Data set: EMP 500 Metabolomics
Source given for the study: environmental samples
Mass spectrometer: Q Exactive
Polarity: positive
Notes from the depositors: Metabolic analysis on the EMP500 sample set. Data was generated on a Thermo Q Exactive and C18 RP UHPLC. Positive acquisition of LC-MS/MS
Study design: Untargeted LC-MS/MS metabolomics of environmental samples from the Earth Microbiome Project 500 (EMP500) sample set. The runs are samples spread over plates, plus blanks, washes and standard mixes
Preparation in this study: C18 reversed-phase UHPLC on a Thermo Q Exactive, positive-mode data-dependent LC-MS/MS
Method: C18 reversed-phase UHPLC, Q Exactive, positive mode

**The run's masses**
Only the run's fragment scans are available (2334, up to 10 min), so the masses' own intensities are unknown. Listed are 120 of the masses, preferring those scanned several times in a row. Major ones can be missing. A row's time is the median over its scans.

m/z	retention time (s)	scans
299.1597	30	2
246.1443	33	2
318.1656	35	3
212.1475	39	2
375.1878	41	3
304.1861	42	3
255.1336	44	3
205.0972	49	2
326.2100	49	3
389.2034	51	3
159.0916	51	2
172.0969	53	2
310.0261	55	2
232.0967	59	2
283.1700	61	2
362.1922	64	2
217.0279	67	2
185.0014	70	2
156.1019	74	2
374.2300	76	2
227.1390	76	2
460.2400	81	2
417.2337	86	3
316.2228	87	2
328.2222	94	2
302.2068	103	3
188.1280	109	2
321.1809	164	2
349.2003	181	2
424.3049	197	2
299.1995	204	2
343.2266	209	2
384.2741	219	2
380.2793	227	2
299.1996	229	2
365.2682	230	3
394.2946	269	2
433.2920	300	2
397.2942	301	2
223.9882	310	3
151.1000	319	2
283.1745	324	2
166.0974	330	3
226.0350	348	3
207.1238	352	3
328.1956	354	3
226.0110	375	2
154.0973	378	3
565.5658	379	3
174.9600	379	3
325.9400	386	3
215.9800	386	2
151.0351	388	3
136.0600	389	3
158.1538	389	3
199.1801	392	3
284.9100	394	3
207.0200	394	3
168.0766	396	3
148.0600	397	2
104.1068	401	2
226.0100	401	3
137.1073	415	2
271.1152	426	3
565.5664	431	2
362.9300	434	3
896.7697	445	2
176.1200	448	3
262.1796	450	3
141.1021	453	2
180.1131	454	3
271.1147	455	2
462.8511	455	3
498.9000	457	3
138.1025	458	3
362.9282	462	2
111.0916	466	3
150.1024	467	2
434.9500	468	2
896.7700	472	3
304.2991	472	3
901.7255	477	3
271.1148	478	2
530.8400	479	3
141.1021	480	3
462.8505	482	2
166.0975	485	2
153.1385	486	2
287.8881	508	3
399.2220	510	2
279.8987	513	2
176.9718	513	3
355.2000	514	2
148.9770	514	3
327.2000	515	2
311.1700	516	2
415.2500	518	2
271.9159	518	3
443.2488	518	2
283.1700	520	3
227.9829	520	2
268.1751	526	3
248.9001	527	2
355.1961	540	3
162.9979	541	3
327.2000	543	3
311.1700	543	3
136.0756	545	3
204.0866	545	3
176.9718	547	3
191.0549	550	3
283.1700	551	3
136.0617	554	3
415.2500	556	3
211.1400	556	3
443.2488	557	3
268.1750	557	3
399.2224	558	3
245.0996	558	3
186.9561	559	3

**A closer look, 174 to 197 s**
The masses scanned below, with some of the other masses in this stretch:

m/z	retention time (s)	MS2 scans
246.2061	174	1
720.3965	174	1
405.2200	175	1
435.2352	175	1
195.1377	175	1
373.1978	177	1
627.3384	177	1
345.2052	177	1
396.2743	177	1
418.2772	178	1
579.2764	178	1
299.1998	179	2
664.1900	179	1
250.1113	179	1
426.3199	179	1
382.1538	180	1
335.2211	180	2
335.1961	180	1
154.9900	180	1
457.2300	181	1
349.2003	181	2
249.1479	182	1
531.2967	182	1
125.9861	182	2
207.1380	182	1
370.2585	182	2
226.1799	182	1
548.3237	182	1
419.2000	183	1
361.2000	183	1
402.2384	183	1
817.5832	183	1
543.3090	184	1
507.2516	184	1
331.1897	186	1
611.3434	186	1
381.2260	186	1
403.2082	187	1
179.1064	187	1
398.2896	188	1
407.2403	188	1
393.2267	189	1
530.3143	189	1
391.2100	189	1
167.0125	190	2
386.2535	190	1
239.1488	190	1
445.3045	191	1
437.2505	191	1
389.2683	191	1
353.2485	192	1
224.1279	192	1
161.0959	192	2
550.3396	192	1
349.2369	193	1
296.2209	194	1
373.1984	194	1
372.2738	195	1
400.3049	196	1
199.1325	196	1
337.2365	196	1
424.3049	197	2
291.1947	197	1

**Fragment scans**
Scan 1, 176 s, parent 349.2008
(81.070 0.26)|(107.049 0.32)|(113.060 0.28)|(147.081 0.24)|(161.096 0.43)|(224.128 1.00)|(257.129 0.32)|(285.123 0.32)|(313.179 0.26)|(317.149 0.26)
Ion formula C20H29O5+; adduct and structure open. This scan alone may not settle the call. (p = 0.98).
Peaks:
- 313.179 C20H25O3+ (loss of 2 H2O)
- 161.096 C11H13O+
- 147.081 C10H11O+
- 113.060 C6H9O2+
- 107.049 C7H7O+
- 81.070 C6H9+

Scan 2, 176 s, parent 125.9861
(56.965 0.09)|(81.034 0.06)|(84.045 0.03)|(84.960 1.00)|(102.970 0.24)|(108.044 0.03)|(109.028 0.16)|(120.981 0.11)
Reads as calcium adduct ion (CaC3H4NO2+). (p = 0.65)

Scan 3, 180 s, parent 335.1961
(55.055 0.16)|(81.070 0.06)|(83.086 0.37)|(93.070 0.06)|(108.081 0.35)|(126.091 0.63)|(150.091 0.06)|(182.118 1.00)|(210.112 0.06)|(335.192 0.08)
Ion C18H27N2O4+, likely [M+H]+ of C18H26N2O4; structure open. (p = 0.78).
Peaks:
- 210.112 C11H16NO3+
- 182.118 C10H16NO2+
- 150.091 C9H12NO+
- 126.091 C7H12NO+
- 108.081 C7H10N+
- 93.070 C7H9+
- 83.086 C6H11+
- 81.070 C6H9+
- 55.055 C4H7+

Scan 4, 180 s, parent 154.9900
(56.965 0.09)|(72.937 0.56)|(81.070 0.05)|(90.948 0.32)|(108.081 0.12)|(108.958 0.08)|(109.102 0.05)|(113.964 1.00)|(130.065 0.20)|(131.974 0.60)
Reads as inorganic or metal-containing ion. (p = 0.80)

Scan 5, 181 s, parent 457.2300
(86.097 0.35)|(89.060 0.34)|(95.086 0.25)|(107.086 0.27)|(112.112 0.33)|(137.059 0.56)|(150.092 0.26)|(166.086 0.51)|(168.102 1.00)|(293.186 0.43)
Ion formula probably C25H33N2O6+. This scan alone may not settle the call. (p = 0.71).
Peaks:
- 293.186 C16H25N2O3+
- 168.102 C9H14NO2+
- 166.086 C9H12NO2+
- 150.092 C9H12NO+
- 137.059 C8H9O2+
- 112.112 C7H14N+
- 107.086 C8H11+
- 95.086 C7H11+
- 86.097 C5H12N+

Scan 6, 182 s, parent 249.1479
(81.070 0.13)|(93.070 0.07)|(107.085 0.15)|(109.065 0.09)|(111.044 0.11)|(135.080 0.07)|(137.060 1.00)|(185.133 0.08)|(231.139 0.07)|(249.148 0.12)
Ion formula C15H21O3+; adduct and structure open. (p = 1.00).
Peaks:
- 249.148 C15H21O3+ (precursor)
- 231.139 C15H19O2+ (loss of H2O)
- 185.133 C14H17+ (loss of CH2O2 + H2O)
- 137.060 C8H9O2+
- 135.080 C9H11O+
- 111.044 C6H7O2+
- 109.065 C7H9O+
- 107.085 C8H11+
- 93.070 C7H9+
- 81.070 C6H9+

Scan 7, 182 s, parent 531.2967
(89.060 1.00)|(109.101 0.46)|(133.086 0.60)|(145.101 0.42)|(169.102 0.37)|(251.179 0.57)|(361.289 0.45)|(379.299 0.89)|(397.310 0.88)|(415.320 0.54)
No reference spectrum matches. No formula scored well. Low-mass fragments fit 169.102 C13H13+, 145.101 C11H13+, 133.086 C6H13O3+, 109.101 C8H13+, 89.060 C4H9O2+. Often a marker: 133.086 (polyethylene glycol unit), 89.060 (polyethylene glycol unit); isomers are possible.

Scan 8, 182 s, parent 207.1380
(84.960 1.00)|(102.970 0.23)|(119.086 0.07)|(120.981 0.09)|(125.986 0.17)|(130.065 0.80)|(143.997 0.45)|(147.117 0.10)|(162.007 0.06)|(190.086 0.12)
Ion C13H19O2+, likely [M+H]+ of C13H18O2; structure open. Some main peaks are unassigned, so the spectrum may be mixed.

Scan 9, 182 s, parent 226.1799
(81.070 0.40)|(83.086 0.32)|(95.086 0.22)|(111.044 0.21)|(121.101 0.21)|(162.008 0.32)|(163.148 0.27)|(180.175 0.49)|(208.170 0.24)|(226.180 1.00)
Ion formula C13H24NO2+; adduct and structure open. (p = 1.00).
Peaks:
- 226.180 C13H24NO2+ (precursor)
- 208.170 C13H22NO+ (loss of H2O)
- 180.175 C12H22N+ (loss of CH2O2)
- 163.148 C12H19+ (loss of CH5NO2)
- 121.101 C9H13+
- 111.044 C6H7O2+
- 95.086 C7H11+
- 83.086 C6H11+
- 81.070 C6H9+

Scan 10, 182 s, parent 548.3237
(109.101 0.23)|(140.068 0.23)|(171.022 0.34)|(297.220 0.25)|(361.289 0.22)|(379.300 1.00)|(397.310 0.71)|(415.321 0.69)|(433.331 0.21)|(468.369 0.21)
Ion formula probably C27H50NO8S+.

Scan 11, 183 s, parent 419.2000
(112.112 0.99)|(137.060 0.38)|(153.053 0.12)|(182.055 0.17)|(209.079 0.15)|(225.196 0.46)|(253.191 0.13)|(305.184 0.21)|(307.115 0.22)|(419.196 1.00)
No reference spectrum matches. No formula scored well. Low-mass fragments fit 112.112 C7H14N+.

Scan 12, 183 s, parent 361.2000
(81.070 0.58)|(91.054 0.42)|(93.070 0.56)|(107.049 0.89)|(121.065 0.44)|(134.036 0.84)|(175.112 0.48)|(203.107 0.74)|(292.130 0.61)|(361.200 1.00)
Ion formula probably C21H29O5+. This scan alone may not settle the call. (p = 0.80).
Peaks:
- 361.200 C21H29O5+ (precursor)
- 292.130 C16H20O5+•
- 203.107 C13H15O2+
- 175.112 C12H15O+
- 134.036 C8H6O2+•
- 121.065 C8H9O+
- 107.049 C7H7O+
- 93.070 C7H9+
- 91.054 C7H7+
- 81.070 C6H9+

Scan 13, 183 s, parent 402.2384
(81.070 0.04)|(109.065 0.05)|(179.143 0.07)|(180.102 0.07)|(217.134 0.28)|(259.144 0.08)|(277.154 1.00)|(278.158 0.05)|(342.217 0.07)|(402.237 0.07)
[M+H]+ of C22H31N3O4, probably O=C(CC1C=CC(NC(=O)NC2CCCCC2)C(CO)O1)NCc1ccccc1. (p = 0.72).
Peaks:
- 402.237 C22H32N3O4+ (precursor)
- 342.217 C20H28N3O2+ (loss of C2H4O2)
- 277.154 C15H21N2O3+
- 259.144 C15H19N2O2+
- 217.134 C13H17N2O+
- 180.102 C10H14NO2+
- 179.143 C12H19O+
- 109.065 C7H9O+
- 81.070 C6H9+
Structure candidates for C22H31N3O4 [M+H]+, most likely first:
- 0.72 O=C(CC1C=CC(NC(=O)NC2CCCCC2)C(CO)O1)NCc1ccccc1
- 0.28 none of these

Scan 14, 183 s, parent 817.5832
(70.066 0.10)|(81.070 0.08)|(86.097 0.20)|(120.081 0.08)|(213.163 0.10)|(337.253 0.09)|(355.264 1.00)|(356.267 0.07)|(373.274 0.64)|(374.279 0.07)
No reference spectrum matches. No formula scored well. Low-mass fragments fit 120.081 C8H10N+, 86.097 C5H12N+, 81.070 C6H9+, 70.066 C4H8N+. Often a marker: 86.097 (leucine or isoleucine immonium); isomers are possible.

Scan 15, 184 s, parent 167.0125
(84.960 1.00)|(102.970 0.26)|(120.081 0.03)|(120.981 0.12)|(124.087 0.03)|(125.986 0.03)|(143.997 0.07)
Reads as inorganic or metal-containing ion. (p = 0.80)

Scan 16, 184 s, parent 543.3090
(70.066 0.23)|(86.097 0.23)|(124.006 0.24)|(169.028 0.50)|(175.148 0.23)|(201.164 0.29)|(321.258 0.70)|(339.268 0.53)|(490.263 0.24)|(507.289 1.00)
Ion C27H47N2O7S+, likely [M+H]+ of C27H46N2O7S; structure open. (p = 0.91). Class: Steroids and steroid derivatives.
Peaks:
- 507.289 C27H43N2O5S+ (loss of 2 H2O)
- 490.263 C27H40NO5S+ (loss of 2 H2O + NH3)
- 339.268 C24H35O+
- 201.164 C15H21+
- 175.148 C13H19+
- 124.006 C2H6NO3S+
- 86.097 C5H12N+
- 70.066 C4H8N+
Structure candidates for C27H46N2O7S [M+H]+, most likely first:
- 0.20 CC(CCC(=O)NC(CS(=O)(=O)O)C(N)=O)C1CCC2C3C(O)CC4CC(O)CCC4(C)C3CCC12C (in silico)
- 0.80 none of these

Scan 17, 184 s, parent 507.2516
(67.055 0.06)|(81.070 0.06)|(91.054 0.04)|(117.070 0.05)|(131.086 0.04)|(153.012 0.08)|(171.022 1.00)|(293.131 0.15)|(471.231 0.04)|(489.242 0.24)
Ion formula probably C26H39N2O6S+. (p = 0.69).
Peaks:
- 489.242 C26H37N2O5S+ (loss of H2O)
- 471.231 C26H35N2O4S+ (loss of 2 H2O)
- 293.131 C15H21N2O2S+
- 153.012 C6H5N2OS+
- 131.086 C10H11+
- 117.070 C9H9+
- 81.070 C6H9+
- 67.055 C5H7+

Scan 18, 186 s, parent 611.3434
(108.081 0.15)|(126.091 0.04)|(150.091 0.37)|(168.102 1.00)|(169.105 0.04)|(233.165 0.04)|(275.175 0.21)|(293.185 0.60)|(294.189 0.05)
Ion formula probably C33H47N4O7+. (p = 0.83). Class: Tetrapyrroles and derivatives. This scan alone may not settle the call.
Peaks:
- 293.185 C16H25N2O3+
- 275.175 C16H23N2O2+
- 233.165 C14H21N2O+
- 168.102 C9H14NO2+
- 150.091 C9H12NO+
- 126.091 C7H12NO+
- 108.081 C7H10N+

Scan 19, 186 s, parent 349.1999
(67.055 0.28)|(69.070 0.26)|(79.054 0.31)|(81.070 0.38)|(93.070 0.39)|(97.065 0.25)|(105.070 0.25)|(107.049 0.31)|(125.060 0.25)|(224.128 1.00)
Ion C20H29O5+, likely [M+H]+ of C20H28O5; structure open. This scan alone may not settle the call. (p = 0.77).
Peaks:
- 125.060 C7H9O2+
- 107.049 C7H7O+
- 105.070 C8H9+
- 97.065 C6H9O+
- 93.070 C7H9+
- 81.070 C6H9+
- 79.054 C6H7+
- 69.070 C5H9+
- 67.055 C5H7+

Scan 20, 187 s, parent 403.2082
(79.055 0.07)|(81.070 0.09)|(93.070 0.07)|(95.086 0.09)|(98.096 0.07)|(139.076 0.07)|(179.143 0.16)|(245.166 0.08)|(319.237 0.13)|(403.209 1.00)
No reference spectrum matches. No formula scored well. Low-mass fragments fit 98.096 C6H12N+, 95.086 C7H11+, 93.070 C7H9+, 81.070 C6H9+, 79.055 C6H7+.

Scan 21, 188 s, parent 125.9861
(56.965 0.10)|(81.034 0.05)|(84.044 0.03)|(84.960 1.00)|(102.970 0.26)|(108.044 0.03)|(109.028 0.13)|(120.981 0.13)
Reads as calcium adduct ion (CaC3H4NO2+). (p = 0.65)

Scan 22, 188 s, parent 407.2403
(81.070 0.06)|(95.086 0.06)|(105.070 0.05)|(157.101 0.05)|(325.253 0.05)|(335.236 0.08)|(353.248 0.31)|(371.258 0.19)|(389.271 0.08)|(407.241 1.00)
Ion formula probably C21H36NaO6+. This scan alone may not settle the call.

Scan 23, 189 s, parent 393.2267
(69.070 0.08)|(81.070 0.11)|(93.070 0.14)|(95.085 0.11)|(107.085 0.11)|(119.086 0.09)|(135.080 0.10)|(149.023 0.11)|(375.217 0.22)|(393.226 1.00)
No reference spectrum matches. No formula scored well. Neutral losses: H2O to 375.217. Low-mass fragments fit 119.086 C9H11+, 107.085 C8H11+, 95.085 C7H11+, 93.070 C7H9+, 81.070 C6H9+, 69.070 C5H9+.

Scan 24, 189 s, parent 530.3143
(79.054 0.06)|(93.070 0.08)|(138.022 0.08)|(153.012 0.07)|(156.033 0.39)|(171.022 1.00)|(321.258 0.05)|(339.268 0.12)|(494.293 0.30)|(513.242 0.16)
Ion C27H48NO7S+, likely [M+H]+ of C27H47NO7S; structure open. (p = 0.75). Class: Steroids and steroid derivatives.
Peaks:
- 494.293 C27H44NO5S+ (loss of 2 H2O)
- 339.268 C24H35O+
- 321.258 C24H33+
- 156.033 C3H10NO4S+
- 138.022 C3H8NO3S+
- 93.070 C7H9+
- 79.054 C6H7+
Structure candidates for C27H47NO7S [M+H]+, most likely first:
- 0.10 CC(CCC(=O)NC(CO)CS(=O)(=O)O)C1CCC2C3CCC4CC(O)CCC4(C)C3CC(O)C12C
- 0.90 none of these

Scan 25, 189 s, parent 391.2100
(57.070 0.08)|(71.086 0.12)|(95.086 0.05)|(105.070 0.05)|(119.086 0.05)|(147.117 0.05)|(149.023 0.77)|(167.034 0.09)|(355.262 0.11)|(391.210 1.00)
Ion C20H32NaO6+, likely [M+Na]+ of C20H32O6; structure open. (p = 0.90).
Peaks:
- 391.210 C20H32NaO6+ (precursor)
- 167.034 C8H7O4+
- 149.023 C8H5O3+
- 147.117 C11H15+
- 119.086 C9H11+
- 105.070 C8H9+
- 95.086 C7H11+
- 71.086 C5H11+
- 57.070 C4H9+

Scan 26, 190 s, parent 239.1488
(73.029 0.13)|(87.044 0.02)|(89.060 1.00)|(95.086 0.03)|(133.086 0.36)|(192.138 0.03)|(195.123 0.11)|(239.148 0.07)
[M+H]+ of C10H22O6, probably pentaethylene glycol, OCCOCCOCCOCCOCCO. (p = 0.87). Class: Organooxygen compounds.
Peaks:
- 239.148 C10H23O6+ (precursor)
- 195.123 C8H19O5+ (loss of C2H4O)
- 133.086 C6H13O3+
- 89.060 C4H9O2+
- 73.029 C3H5O2+
Structure candidates for C10H22O6 [M+H]+, most likely first:
- 0.87 pentaethylene glycol, OCCOCCOCCOCCOCCO
- 0.13 none of these

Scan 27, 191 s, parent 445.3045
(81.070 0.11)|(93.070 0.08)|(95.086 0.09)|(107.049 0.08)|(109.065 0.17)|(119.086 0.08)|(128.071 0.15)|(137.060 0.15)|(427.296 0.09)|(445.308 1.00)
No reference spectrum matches. Candidate ion formulas, none certain: C26H41N2O4+ 0.68. Top candidate: [M+H]+ of C26H40N2O4. Assuming C26H41N2O4+: fragments: 427.296 C26H39N2O3+, 137.060 C8H9O2+, 128.071 C6H10NO2+, 119.086 C9H11+, 109.065 C7H9O+, 107.049 C7H7O+, 95.086 C7H11+, 93.070 C7H9+, 81.070 C6H9+.

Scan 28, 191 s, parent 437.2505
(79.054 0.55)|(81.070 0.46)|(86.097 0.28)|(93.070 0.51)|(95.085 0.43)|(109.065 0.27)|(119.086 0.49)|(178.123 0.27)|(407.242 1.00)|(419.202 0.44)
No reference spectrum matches. No formula scored well. Neutral losses: CH2O to 407.242. Low-mass fragments fit 119.086 C9H11+, 95.085 C7H11+, 93.070 C7H9+, 86.097 C5H12N+, 81.070 C6H9+, 79.054 C6H7+. Often a marker: 86.097 (leucine or isoleucine immonium); isomers are possible.

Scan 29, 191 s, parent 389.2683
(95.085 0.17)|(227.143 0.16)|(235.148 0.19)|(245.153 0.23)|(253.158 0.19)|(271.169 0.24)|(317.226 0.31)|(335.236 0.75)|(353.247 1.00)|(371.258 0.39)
Ion formula C24H37O4+; adduct and structure open. (p = 1.00). Class: Steroids and steroid derivatives.
Peaks:
- 371.258 C24H35O3+ (loss of H2O)
- 353.247 C24H33O2+ (loss of 2 H2O)
- 335.236 C24H31O+ (loss of 3 H2O)
- 317.226 C24H29+
- 271.169 C18H23O2+
- 245.153 C16H21O2+
- 227.143 C16H19O+
- 95.085 C7H11+

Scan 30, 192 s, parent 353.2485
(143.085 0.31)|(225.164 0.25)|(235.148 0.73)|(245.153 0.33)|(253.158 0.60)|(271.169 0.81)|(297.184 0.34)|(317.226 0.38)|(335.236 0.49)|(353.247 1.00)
Ion formula C24H33O2+; adduct and structure open. (p = 0.99). Class: Steroids and steroid derivatives.
Peaks:
- 353.247 C24H33O2+ (precursor)
- 335.236 C24H31O+ (loss of H2O)
- 317.226 C24H29+ (loss of 2 H2O)
- 297.184 C20H25O2+ (loss of C4H8)
- 271.169 C18H23O2+ (loss of C6H10)
- 253.158 C18H21O+
- 245.153 C16H21O2+
- 235.148 C18H19+
- 225.164 C17H21+
- 143.085 C11H11+

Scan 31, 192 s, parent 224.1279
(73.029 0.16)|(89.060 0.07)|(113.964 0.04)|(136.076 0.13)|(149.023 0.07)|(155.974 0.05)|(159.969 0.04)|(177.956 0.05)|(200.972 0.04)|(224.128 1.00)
Ion formula probably C12H18NO3+. (p = 0.83).
Peaks:
- 224.128 C12H18NO3+ (precursor)
- 136.076 C8H10NO+ (loss of C4H8O2)
- 73.029 C3H5O2+

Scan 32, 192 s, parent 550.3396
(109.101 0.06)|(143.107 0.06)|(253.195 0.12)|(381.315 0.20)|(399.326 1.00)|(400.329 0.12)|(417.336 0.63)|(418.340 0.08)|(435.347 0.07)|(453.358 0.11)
Ion C27H52NO8S+, likely [M+NH4]+ of C27H48O8S; structure open.

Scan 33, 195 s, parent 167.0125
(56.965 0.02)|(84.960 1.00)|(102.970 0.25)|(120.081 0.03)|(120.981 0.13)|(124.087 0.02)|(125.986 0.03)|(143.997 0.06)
Reads as inorganic or metal-containing ion. (p = 0.80)

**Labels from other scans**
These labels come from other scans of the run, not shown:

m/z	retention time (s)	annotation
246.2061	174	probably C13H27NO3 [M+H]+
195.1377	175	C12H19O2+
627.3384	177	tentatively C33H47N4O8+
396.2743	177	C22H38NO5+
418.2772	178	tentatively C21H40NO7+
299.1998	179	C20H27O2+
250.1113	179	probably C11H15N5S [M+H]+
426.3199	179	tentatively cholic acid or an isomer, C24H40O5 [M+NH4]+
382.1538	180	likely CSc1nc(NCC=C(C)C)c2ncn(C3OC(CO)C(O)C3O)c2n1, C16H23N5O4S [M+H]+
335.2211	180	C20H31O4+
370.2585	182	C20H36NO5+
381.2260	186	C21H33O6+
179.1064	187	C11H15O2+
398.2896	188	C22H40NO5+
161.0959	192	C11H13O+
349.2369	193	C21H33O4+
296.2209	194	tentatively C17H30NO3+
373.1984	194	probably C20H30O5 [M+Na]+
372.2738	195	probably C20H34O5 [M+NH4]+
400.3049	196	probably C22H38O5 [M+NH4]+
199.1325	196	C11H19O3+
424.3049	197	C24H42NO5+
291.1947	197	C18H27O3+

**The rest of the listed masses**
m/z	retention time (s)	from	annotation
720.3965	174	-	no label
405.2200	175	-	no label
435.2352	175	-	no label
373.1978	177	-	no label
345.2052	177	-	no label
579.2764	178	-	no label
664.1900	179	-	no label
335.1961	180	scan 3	probably C18H26N2O4 [M+H]+
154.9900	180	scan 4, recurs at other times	probably an inorganic or metal-containing ion (perhaps background, or a peak's tail)
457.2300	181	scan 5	tentatively C25H33N2O6+
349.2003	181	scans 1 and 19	probably C20H28O5 [M+H]+
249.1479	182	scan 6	C15H21O3+
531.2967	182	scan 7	no label
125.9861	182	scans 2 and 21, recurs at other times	probably a calcium adduct ion (perhaps background, or a peak's tail)
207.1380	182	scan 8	probably C13H18O2 [M+H]+ (the spectrum may be mixed)
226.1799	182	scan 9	C13H24NO2+
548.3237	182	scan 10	tentatively C27H50NO8S+
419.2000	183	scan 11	no label
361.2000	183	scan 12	tentatively C21H29O5+
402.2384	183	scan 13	likely O=C(CC1C=CC(NC(=O)NC2CCCCC2)C(CO)O1)NCc1ccccc1, C22H31N3O4 [M+H]+
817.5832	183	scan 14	no label
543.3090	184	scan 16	probably C27H46N2O7S [M+H]+
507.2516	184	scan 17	tentatively C26H39N2O6S+
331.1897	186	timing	probably [M+H-H2O]+ of the molecule that gives 349.2003 (C20H28O5)
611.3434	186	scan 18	tentatively C33H47N4O7+
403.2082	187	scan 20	no label
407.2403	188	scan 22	tentatively C21H36NaO6+
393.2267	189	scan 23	no label
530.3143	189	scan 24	probably C27H47NO7S [M+H]+
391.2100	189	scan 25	probably C20H32O6 [M+Na]+
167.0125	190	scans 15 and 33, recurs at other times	probably an inorganic or metal-containing ion (perhaps background, or a peak's tail)
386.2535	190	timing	probably [M+NH4]+ of the molecule that gives 391.2100 (C20H32O6)
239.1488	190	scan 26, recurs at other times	likely pentaethylene glycol, C10H22O6 [M+H]+, usually a lab contaminant (perhaps background, or a peak's tail)
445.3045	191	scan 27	no label
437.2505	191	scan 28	no label
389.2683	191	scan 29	C24H37O4+
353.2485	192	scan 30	C24H33O2+
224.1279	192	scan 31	tentatively C12H18NO3+
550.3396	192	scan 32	probably C27H48O8S [M+NH4]+
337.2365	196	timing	probably [M+H-H2O]+ of the molecule that gives 372.2738 (C20H34O5)

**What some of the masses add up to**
- At 181 s, 2 masses probably come from one molecule, C20H28O5: 349.2003 [M+H]+ and 331.1897 [M+H-H2O]+.
- At 189 s, 2 masses probably come from one molecule, C20H32O6: 391.2100 [M+Na]+ and 386.2535 [M+NH4]+.
- At 195 s, 2 masses probably come from one molecule, C20H34O5: 372.2738 [M+NH4]+ and 337.2365 [M+H-H2O]+.